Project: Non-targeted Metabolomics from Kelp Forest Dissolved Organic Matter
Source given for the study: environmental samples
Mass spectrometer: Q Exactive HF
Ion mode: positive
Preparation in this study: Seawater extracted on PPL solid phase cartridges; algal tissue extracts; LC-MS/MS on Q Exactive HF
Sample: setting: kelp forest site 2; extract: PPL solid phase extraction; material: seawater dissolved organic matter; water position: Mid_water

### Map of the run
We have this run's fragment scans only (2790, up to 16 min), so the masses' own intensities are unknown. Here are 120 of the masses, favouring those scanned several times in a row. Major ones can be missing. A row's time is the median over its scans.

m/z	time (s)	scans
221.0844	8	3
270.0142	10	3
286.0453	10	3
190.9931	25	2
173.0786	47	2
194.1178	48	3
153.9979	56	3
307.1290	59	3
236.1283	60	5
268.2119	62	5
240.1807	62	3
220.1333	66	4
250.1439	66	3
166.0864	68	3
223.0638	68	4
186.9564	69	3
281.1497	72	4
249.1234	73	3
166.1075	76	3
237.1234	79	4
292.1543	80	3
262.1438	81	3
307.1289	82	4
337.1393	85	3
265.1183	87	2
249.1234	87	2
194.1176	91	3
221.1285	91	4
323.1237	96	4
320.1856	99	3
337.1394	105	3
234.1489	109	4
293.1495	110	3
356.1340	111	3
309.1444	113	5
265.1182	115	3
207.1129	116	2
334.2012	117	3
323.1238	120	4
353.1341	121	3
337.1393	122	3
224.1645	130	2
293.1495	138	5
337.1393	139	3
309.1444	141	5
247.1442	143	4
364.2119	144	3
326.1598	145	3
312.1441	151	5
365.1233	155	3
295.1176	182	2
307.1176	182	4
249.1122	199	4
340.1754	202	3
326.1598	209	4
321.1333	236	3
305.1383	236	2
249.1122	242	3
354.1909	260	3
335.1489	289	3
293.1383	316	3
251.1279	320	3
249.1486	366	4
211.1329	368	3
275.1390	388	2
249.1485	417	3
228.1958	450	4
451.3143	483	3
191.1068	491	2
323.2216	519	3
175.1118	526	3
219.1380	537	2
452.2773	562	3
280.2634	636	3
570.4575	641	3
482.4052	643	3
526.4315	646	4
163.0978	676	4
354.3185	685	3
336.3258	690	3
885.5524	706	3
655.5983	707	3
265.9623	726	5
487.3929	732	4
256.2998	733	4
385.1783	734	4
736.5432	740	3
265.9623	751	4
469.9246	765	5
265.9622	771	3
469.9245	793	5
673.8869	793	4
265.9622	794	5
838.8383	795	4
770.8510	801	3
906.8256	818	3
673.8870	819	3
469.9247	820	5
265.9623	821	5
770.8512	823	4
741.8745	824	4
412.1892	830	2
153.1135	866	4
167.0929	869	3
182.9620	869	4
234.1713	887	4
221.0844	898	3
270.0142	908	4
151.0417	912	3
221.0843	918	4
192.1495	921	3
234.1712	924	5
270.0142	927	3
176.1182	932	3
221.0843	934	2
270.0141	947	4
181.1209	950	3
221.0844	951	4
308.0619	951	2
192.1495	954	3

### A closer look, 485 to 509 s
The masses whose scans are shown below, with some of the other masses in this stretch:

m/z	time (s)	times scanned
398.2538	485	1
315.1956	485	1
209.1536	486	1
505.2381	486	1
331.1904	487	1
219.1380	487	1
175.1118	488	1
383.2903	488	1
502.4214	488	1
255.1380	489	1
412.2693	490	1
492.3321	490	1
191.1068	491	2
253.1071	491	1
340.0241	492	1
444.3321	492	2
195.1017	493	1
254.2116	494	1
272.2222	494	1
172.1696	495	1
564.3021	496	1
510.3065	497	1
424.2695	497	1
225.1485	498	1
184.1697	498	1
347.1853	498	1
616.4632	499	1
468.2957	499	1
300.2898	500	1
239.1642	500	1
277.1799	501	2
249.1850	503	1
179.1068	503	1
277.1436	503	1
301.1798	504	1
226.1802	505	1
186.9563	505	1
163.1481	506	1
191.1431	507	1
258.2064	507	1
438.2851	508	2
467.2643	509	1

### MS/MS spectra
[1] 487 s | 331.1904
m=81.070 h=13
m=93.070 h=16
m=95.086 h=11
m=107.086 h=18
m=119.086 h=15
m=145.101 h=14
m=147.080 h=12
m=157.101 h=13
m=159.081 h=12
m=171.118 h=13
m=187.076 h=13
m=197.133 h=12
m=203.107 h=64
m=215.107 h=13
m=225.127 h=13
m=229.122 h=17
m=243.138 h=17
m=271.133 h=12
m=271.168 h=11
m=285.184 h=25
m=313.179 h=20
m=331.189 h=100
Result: Composition C20H27O4+; not identified further.
Peak formulas, by exact mass:
331.189 = precursor
271.133 = C17H19O3+
229.122 = C15H17O2+
225.127 = C16H17O+
215.107 = C14H15O2+
203.107 = C13H15O2+
197.133 = C15H17+
187.076 = C12H11O2+
171.118 = C13H15+
159.081 = C11H11O+
157.101 = C12H13+
147.080 = C10H11O+
145.101 = C11H13+
119.086 = C9H11+
107.086 = C8H11+
95.086 = C7H11+
93.070 = C7H9+
81.070 = C6H9+

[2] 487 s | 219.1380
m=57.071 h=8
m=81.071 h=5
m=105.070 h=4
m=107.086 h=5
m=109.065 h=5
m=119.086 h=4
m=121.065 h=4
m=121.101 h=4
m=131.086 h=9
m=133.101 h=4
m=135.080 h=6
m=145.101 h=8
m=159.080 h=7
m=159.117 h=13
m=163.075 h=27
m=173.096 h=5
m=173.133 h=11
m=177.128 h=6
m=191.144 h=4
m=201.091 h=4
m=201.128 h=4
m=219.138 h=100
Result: Composition C14H19O2+; not identified further.
Peak formulas, by exact mass:
219.138 = precursor
201.128 = C14H17O+
191.144 = C13H19O+
177.128 = C12H17O+
173.133 = C13H17+
173.096 = C12H13O+
163.075 = C10H11O2+
159.117 = C12H15+
159.080 = C11H11O+
145.101 = C11H13+
135.080 = C9H11O+
133.101 = C10H13+
131.086 = C10H11+
121.101 = C9H13+
121.065 = C8H9O+
119.086 = C9H11+
109.065 = C7H9O+
107.086 = C8H11+
105.070 = C8H9+
81.071 = C6H9+
57.071 = C4H9+

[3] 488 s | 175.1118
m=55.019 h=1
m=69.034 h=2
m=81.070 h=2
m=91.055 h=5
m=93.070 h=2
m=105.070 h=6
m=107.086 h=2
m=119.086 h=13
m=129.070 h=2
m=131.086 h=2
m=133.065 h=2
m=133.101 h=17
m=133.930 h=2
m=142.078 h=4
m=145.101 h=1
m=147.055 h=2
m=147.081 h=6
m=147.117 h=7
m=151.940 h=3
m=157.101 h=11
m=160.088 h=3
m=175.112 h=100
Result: Composition C12H15O+; not identified further.
Peak formulas, by exact mass:
175.112 = precursor
160.088 = C11H12O+•
157.101 = C12H13+
147.117 = C11H15+
147.081 = C10H11O+
145.101 = C11H13+
142.078 = C11H10+•
133.101 = C10H13+
133.065 = C9H9O+
131.086 = C10H11+
129.070 = C10H9+
119.086 = C9H11+
107.086 = C8H11+
105.070 = C8H9+
93.070 = C7H9+
91.055 = C7H7+
81.070 = C6H9+
69.034 = C4H5O+
55.019 = C3H3O+

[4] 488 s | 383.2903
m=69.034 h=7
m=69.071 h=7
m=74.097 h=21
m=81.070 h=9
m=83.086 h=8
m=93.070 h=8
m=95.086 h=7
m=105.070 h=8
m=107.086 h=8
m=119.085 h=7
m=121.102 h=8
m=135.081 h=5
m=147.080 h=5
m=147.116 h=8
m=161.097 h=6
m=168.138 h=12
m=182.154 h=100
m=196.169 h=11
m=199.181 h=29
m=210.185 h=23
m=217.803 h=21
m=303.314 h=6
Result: Ion formula probably C21H39N2O4+.
Peak formulas, by exact mass:
199.181 = C11H23N2O+
182.154 = C11H20NO+
168.138 = C10H18NO+
161.097 = C11H13O+
147.116 = C11H15+
147.080 = C10H11O+
135.081 = C9H11O+
121.102 = C9H13+
119.085 = C9H11+
107.086 = C8H11+
105.070 = C8H9+
95.086 = C7H11+
93.070 = C7H9+
83.086 = C6H11+
81.070 = C6H9+
74.097 = C4H12N+
69.071 = C5H9+
69.034 = C4H5O+

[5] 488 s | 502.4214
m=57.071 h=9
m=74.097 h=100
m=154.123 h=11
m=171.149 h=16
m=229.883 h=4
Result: Low-mass fragments fit 154.123 C9H16NO+, 74.097 C4H12N+. Formula: undetermined. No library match.

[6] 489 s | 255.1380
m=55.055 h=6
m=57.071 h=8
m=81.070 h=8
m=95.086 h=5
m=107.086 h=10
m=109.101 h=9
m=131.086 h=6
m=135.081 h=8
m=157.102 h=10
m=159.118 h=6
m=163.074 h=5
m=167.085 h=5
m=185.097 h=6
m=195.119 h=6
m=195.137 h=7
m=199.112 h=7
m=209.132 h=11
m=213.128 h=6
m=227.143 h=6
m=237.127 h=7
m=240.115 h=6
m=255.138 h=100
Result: Composition C17H19O2+; not identified further.
Peak formulas, by exact mass:
255.138 = precursor
240.115 = C16H16O2+•
237.127 = C17H17O+
227.143 = C16H19O+
213.128 = C15H17O+
209.132 = C16H17+
199.112 = C14H15O+
185.097 = C13H13O+
167.085 = C13H11+
159.118 = C12H15+
157.102 = C12H13+
135.081 = C9H11O+
131.086 = C10H11+
109.101 = C8H13+
107.086 = C8H11+
95.086 = C7H11+
81.070 = C6H9+
57.071 = C4H9+
55.055 = C4H7+

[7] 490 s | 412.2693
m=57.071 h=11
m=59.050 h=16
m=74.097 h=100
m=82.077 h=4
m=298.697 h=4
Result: Ion formula probably C22H38NO6+.
Peak formulas, by exact mass:
74.097 = C4H12N+
59.050 = C3H7O+
57.071 = C4H9+

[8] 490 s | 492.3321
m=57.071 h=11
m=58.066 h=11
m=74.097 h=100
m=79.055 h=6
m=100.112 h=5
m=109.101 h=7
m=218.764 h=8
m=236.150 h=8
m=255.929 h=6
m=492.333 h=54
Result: Tentatively the lipid LDGTS 18:5 (C28H45NO6, [M+H]+).
Peak formulas, by exact mass:
492.333 = precursor
236.150 = C10H22NO5+
109.101 = C8H13+
100.112 = C6H14N+
79.055 = C6H7+
74.097 = C4H12N+
58.066 = C3H8N+
57.071 = C4H9+

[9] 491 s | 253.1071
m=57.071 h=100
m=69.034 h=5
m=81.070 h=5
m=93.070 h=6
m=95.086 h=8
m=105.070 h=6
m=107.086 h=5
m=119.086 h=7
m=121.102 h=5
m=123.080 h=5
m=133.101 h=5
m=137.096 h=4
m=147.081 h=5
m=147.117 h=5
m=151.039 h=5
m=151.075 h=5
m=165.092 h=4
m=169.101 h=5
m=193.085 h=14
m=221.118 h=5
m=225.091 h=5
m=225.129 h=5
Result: Composition C13H17O5+; not identified further.
Peak formulas, by exact mass:
165.092 = C10H13O2+
151.075 = C9H11O2+
151.039 = C8H7O3+
147.117 = C11H15+
147.081 = C10H11O+
137.096 = C9H13O+
133.101 = C10H13+
123.080 = C8H11O+
121.102 = C9H13+
119.086 = C9H11+
107.086 = C8H11+
105.070 = C8H9+
95.086 = C7H11+
93.070 = C7H9+
81.070 = C6H9+
69.034 = C4H5O+
57.071 = C4H9+

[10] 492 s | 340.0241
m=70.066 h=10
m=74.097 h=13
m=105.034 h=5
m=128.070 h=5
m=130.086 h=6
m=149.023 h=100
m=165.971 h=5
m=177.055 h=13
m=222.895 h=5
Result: Low-mass fragments fit 149.023 C8H5O3+, 130.086 C6H12NO2+, 74.097 C4H12N+. Often a marker: 149.023 (phthalate); isomers are possible. Formula: undetermined. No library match.

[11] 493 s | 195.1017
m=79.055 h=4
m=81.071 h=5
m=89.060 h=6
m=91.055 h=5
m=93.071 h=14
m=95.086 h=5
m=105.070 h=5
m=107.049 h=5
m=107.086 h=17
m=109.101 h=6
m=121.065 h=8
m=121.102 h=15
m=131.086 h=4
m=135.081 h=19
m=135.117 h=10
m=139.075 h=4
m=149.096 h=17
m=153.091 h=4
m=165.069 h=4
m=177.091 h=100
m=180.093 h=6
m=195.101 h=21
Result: Likely formula C11H14O3 ([M+H]+, ion C11H15O3+).
Chance of each structure for C11H14O3 [M+H]+:
13% Dehydrololiolide, (R)-, CC1(C)CC(=O)CC2(C)OC(=O)C=C12
87% not listed
Peak formulas, by exact mass:
195.101 = precursor
177.091 = C11H13O2+
153.091 = C9H13O2+
149.096 = C10H13O+
139.075 = C8H11O2+
135.081 = C9H11O+
131.086 = C10H11+
121.102 = C9H13+
121.065 = C8H9O+
109.101 = C8H13+
107.086 = C8H11+
107.049 = C7H7O+
105.070 = C8H9+
95.086 = C7H11+
93.071 = C7H9+
91.055 = C7H7+
81.071 = C6H9+
79.055 = C6H7+

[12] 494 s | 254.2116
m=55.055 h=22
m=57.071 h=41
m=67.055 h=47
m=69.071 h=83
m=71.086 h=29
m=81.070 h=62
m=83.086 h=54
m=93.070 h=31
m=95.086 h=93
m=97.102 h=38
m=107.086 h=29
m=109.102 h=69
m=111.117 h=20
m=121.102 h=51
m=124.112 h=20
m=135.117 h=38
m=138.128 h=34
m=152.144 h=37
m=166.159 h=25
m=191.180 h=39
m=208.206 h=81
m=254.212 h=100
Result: Composition C15H28NO2+; not identified further.
Peak formulas, by exact mass:
254.212 = precursor
208.206 = C14H26N+
191.180 = C14H23+
166.159 = C11H20N+
152.144 = C10H18N+
138.128 = C9H16N+
135.117 = C10H15+
124.112 = C8H14N+
121.102 = C9H13+
111.117 = C8H15+
109.102 = C8H13+
107.086 = C8H11+
97.102 = C7H13+
95.086 = C7H11+
93.070 = C7H9+
83.086 = C6H11+
81.070 = C6H9+
71.086 = C5H11+
69.071 = C5H9+
67.055 = C5H7+
57.071 = C4H9+
55.055 = C4H7+

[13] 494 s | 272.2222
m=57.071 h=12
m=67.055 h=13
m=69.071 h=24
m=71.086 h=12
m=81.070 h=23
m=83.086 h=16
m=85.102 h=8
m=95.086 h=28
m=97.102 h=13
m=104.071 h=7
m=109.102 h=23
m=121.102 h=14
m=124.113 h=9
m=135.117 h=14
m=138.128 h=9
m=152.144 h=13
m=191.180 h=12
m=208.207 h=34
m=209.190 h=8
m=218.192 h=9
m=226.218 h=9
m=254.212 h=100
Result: Likely formula C15H29NO3 ([M+H]+, ion C15H30NO3+).
Chance of each structure for C15H29NO3 [M+H]+:
16% 15-amino-15-oxopentadecanoic acid, NC(=O)CCCCCCCCCCCCCC(=O)O (in silico)
84% not listed
Peak formulas, by exact mass:
254.212 = C15H28NO2+
226.218 = C14H28NO+
218.192 = C15H24N+
209.190 = C14H25O+
208.207 = C14H26N+
191.180 = C14H23+
152.144 = C10H18N+
138.128 = C9H16N+
135.117 = C10H15+
124.113 = C8H14N+
121.102 = C9H13+
109.102 = C8H13+
104.071 = C4H10NO2+
97.102 = C7H13+
95.086 = C7H11+
85.102 = C6H13+
83.086 = C6H11+
81.070 = C6H9+
71.086 = C5H11+
69.071 = C5H9+
67.055 = C5H7+
57.071 = C4H9+

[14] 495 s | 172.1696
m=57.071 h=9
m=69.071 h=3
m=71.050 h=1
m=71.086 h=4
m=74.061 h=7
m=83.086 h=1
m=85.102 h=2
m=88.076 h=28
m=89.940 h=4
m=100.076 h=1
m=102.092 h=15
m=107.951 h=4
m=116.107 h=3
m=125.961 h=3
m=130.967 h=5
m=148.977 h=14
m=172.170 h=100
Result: Likely formula C10H21NO ([M+H]+, ion C10H22NO+).
Chance of each structure for C10H21NO [M+H]+:
12% Decanamide, CCCCCCCCCC(N)=O
7% N,N-Dimethyloctanamide, CCCCCCCC(=O)N(C)C
81% not listed
Peak formulas, by exact mass:
172.170 = precursor
116.107 = C6H14NO+
102.092 = C5H12NO+
100.076 = C5H10NO+
88.076 = C4H10NO+
85.102 = C6H13+
83.086 = C6H11+
74.061 = C3H8NO+
71.086 = C5H11+
71.050 = C4H7O+
69.071 = C5H9+
57.071 = C4H9+

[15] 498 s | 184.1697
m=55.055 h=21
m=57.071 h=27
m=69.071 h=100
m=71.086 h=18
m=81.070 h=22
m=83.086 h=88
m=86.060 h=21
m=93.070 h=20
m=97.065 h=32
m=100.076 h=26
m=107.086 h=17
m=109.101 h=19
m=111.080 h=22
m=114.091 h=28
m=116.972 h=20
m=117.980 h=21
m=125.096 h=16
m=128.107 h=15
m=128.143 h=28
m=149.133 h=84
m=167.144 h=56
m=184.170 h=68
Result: Composition C11H22NO+; not identified further.
Peak formulas, by exact mass:
184.170 = precursor
167.144 = C11H19O+
149.133 = C11H17+
128.143 = C8H18N+
128.107 = C7H14NO+
125.096 = C8H13O+
114.091 = C6H12NO+
111.080 = C7H11O+
109.101 = C8H13+
107.086 = C8H11+
100.076 = C5H10NO+
97.065 = C6H9O+
93.070 = C7H9+
86.060 = C4H8NO+
83.086 = C6H11+
81.070 = C6H9+
71.086 = C5H11+
69.071 = C5H9+
57.071 = C4H9+
55.055 = C4H7+

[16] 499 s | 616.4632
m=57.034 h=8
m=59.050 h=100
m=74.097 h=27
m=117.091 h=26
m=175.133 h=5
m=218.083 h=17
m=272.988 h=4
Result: Composition C30H66NO11+; not identified further. Likely class: Organooxygen compounds.
Peak formulas, by exact mass:
175.133 = C9H19O3+
117.091 = C6H13O2+
59.050 = C3H7O+
57.034 = C3H5O+

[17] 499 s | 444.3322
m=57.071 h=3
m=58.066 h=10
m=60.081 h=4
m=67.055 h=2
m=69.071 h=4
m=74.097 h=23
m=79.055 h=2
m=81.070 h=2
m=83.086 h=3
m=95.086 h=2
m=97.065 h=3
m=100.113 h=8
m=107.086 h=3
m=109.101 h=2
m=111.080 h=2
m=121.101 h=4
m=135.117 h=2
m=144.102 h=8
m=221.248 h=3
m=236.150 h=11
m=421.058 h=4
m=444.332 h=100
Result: Level 3: LDGTS 14:1 | C24H45NO6 | [M+H]+.
Peak formulas, by exact mass:
444.332 = precursor
236.150 = C10H22NO5+
144.102 = C7H14NO2+
135.117 = C10H15+
121.101 = C9H13+
111.080 = C7H11O+
109.101 = C8H13+
107.086 = C8H11+
100.113 = C6H14N+
97.065 = C6H9O+
95.086 = C7H11+
83.086 = C6H11+
81.070 = C6H9+
79.055 = C6H7+
74.097 = C4H12N+
69.071 = C5H9+
67.055 = C5H7+
58.066 = C3H8N+
57.071 = C4H9+

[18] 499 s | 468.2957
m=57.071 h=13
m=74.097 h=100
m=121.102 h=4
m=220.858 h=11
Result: Ion formula probably C25H42NO7+.
Peak formulas, by exact mass:
121.102 = C9H13+
74.097 = C4H12N+
57.071 = C4H9+

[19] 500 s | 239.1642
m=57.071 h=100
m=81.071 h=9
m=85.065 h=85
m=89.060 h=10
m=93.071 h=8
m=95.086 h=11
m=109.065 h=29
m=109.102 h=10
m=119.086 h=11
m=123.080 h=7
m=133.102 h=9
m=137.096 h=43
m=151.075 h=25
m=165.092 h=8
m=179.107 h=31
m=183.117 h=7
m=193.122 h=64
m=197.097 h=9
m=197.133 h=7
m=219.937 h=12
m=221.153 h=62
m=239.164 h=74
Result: Likely formula C14H22O3 ([M+H]+, ion C14H23O3+).
Peak formulas, by exact mass:
239.164 = precursor
221.153 = C14H21O2+
193.122 = C12H17O2+
179.107 = C11H15O2+
165.092 = C10H13O2+
151.075 = C9H11O2+
137.096 = C9H13O+
133.102 = C10H13+
123.080 = C8H11O+
119.086 = C9H11+
109.102 = C8H13+
109.065 = C7H9O+
95.086 = C7H11+
93.071 = C7H9+
85.065 = C5H9O+
81.071 = C6H9+
57.071 = C4H9+

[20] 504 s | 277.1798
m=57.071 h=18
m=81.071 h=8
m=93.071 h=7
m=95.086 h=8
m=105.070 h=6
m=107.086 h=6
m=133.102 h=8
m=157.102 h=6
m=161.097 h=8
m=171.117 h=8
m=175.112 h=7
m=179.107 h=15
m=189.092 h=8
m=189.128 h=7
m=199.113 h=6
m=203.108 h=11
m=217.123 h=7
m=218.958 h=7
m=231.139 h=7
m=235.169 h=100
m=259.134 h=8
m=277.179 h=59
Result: Composition C17H25O3+; not identified further.
Peak formulas, by exact mass:
277.179 = precursor
235.169 = C15H23O2+
231.139 = C15H19O2+
217.123 = C14H17O2+
203.108 = C13H15O2+
199.113 = C14H15O+
189.128 = C13H17O+
189.092 = C12H13O2+
179.107 = C11H15O2+
175.112 = C12H15O+
171.117 = C13H15+
161.097 = C11H13O+
157.102 = C12H13+
133.102 = C10H13+
107.086 = C8H11+
105.070 = C8H9+
95.086 = C7H11+
93.071 = C7H9+
81.071 = C6H9+
57.071 = C4H9+

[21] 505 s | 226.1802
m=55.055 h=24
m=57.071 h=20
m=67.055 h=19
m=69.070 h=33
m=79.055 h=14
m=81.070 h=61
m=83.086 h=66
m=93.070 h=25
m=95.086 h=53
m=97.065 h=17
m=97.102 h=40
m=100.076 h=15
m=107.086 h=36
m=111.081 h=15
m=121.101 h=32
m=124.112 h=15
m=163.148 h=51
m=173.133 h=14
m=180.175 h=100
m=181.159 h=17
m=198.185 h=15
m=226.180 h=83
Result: Composition C13H24NO2+; not identified further.
Chance of each structure:
9% 13-amino-13-oxotridecanoic acid, NC(=O)CCCCCCCCCCCC(=O)O as [M+H-H2O]+ (in silico)
3% azacyclotetradecane-2,14-dione, O=C1CCCCCCCCCCCC(=O)N1 as [M+H]+
3% 12-(methylamino)-12-oxododecanoic acid, CNC(=O)CCCCCCCCCCC(=O)O as [M+H-H2O]+
85% not listed
Peak formulas, by exact mass:
226.180 = precursor
198.185 = C12H24NO+
181.159 = C12H21O+
180.175 = C12H22N+
173.133 = C13H17+
163.148 = C12H19+
124.112 = C8H14N+
121.101 = C9H13+
111.081 = C7H11O+
107.086 = C8H11+
100.076 = C5H10NO+
97.102 = C7H13+
97.065 = C6H9O+
95.086 = C7H11+
93.070 = C7H9+
83.086 = C6H11+
81.070 = C6H9+
79.055 = C6H7+
69.070 = C5H9+
67.055 = C5H7+
57.071 = C4H9+
55.055 = C4H7+

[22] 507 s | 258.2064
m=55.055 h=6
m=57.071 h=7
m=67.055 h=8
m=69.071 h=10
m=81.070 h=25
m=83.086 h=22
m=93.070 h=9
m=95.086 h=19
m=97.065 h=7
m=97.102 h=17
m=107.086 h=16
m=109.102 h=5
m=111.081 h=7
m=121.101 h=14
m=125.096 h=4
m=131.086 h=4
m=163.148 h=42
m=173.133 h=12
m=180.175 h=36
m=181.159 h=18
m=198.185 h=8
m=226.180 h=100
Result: Likely formula C14H27NO3 ([M+H]+, ion C14H28NO3+). Likely class: Fatty Acyls.
Chance of each structure for C14H27NO3 [M+H]+:
9% COC(=O)CCCCCCCCCCCC(N)=O (in silico)
3% 14-amino-14-oxotetradecanoic acid, NC(=O)CCCCCCCCCCCCC(=O)O (in silico)
88% not listed
Peak formulas, by exact mass:
226.180 = C13H24NO2+
198.185 = C12H24NO+
181.159 = C12H21O+
180.175 = C12H22N+
173.133 = C13H17+
163.148 = C12H19+
131.086 = C10H11+
125.096 = C8H13O+
121.101 = C9H13+
111.081 = C7H11O+
109.102 = C8H13+
107.086 = C8H11+
97.102 = C7H13+
97.065 = C6H9O+
95.086 = C7H11+
93.070 = C7H9+
83.086 = C6H11+
81.070 = C6H9+
69.071 = C5H9+
67.055 = C5H7+
57.071 = C4H9+
55.055 = C4H7+

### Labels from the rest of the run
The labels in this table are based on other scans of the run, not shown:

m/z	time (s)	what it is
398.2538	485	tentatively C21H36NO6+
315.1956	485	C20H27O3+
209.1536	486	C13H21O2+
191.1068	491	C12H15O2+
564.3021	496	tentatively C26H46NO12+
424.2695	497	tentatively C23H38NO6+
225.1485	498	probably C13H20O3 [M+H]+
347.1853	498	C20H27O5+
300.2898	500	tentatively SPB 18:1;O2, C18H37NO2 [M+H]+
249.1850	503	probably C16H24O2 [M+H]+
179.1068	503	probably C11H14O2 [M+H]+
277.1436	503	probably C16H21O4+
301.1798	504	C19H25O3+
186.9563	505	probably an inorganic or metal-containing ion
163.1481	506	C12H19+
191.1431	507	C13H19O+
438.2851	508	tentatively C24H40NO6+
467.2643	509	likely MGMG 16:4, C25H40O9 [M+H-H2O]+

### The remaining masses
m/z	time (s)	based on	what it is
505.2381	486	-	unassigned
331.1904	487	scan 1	C20H27O4+
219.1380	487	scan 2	C14H19O2+
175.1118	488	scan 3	C12H15O+
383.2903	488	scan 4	tentatively C21H39N2O4+
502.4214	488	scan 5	unassigned
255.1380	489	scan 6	C17H19O2+
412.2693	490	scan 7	tentatively C22H38NO6+
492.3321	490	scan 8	tentatively LDGTS 18:5, C28H45NO6 [M+H]+
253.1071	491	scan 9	C13H17O5+
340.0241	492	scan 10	unassigned
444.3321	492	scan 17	LDGTS 14:1, C24H45NO6 [M+H]+
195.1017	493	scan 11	probably C11H14O3 [M+H]+
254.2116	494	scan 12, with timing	probably [M+H-H2O]+ of the molecule that gives 272.2222 (C15H29NO3)
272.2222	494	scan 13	probably C15H29NO3 [M+H]+
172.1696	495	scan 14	probably C10H21NO [M+H]+
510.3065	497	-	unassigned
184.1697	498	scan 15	C11H22NO+
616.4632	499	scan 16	C30H66NO11+
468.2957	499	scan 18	tentatively C25H42NO7+
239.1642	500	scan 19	probably C14H22O3 [M+H]+
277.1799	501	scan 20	C17H25O3+
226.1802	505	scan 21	C13H24NO2+
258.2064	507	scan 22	probably C14H27NO3 [M+H]+

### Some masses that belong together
- At 494 s, 2 masses probably come from one molecule, C15H29NO3: 272.2222 [M+H]+ and 254.2116 [M+H-H2O]+.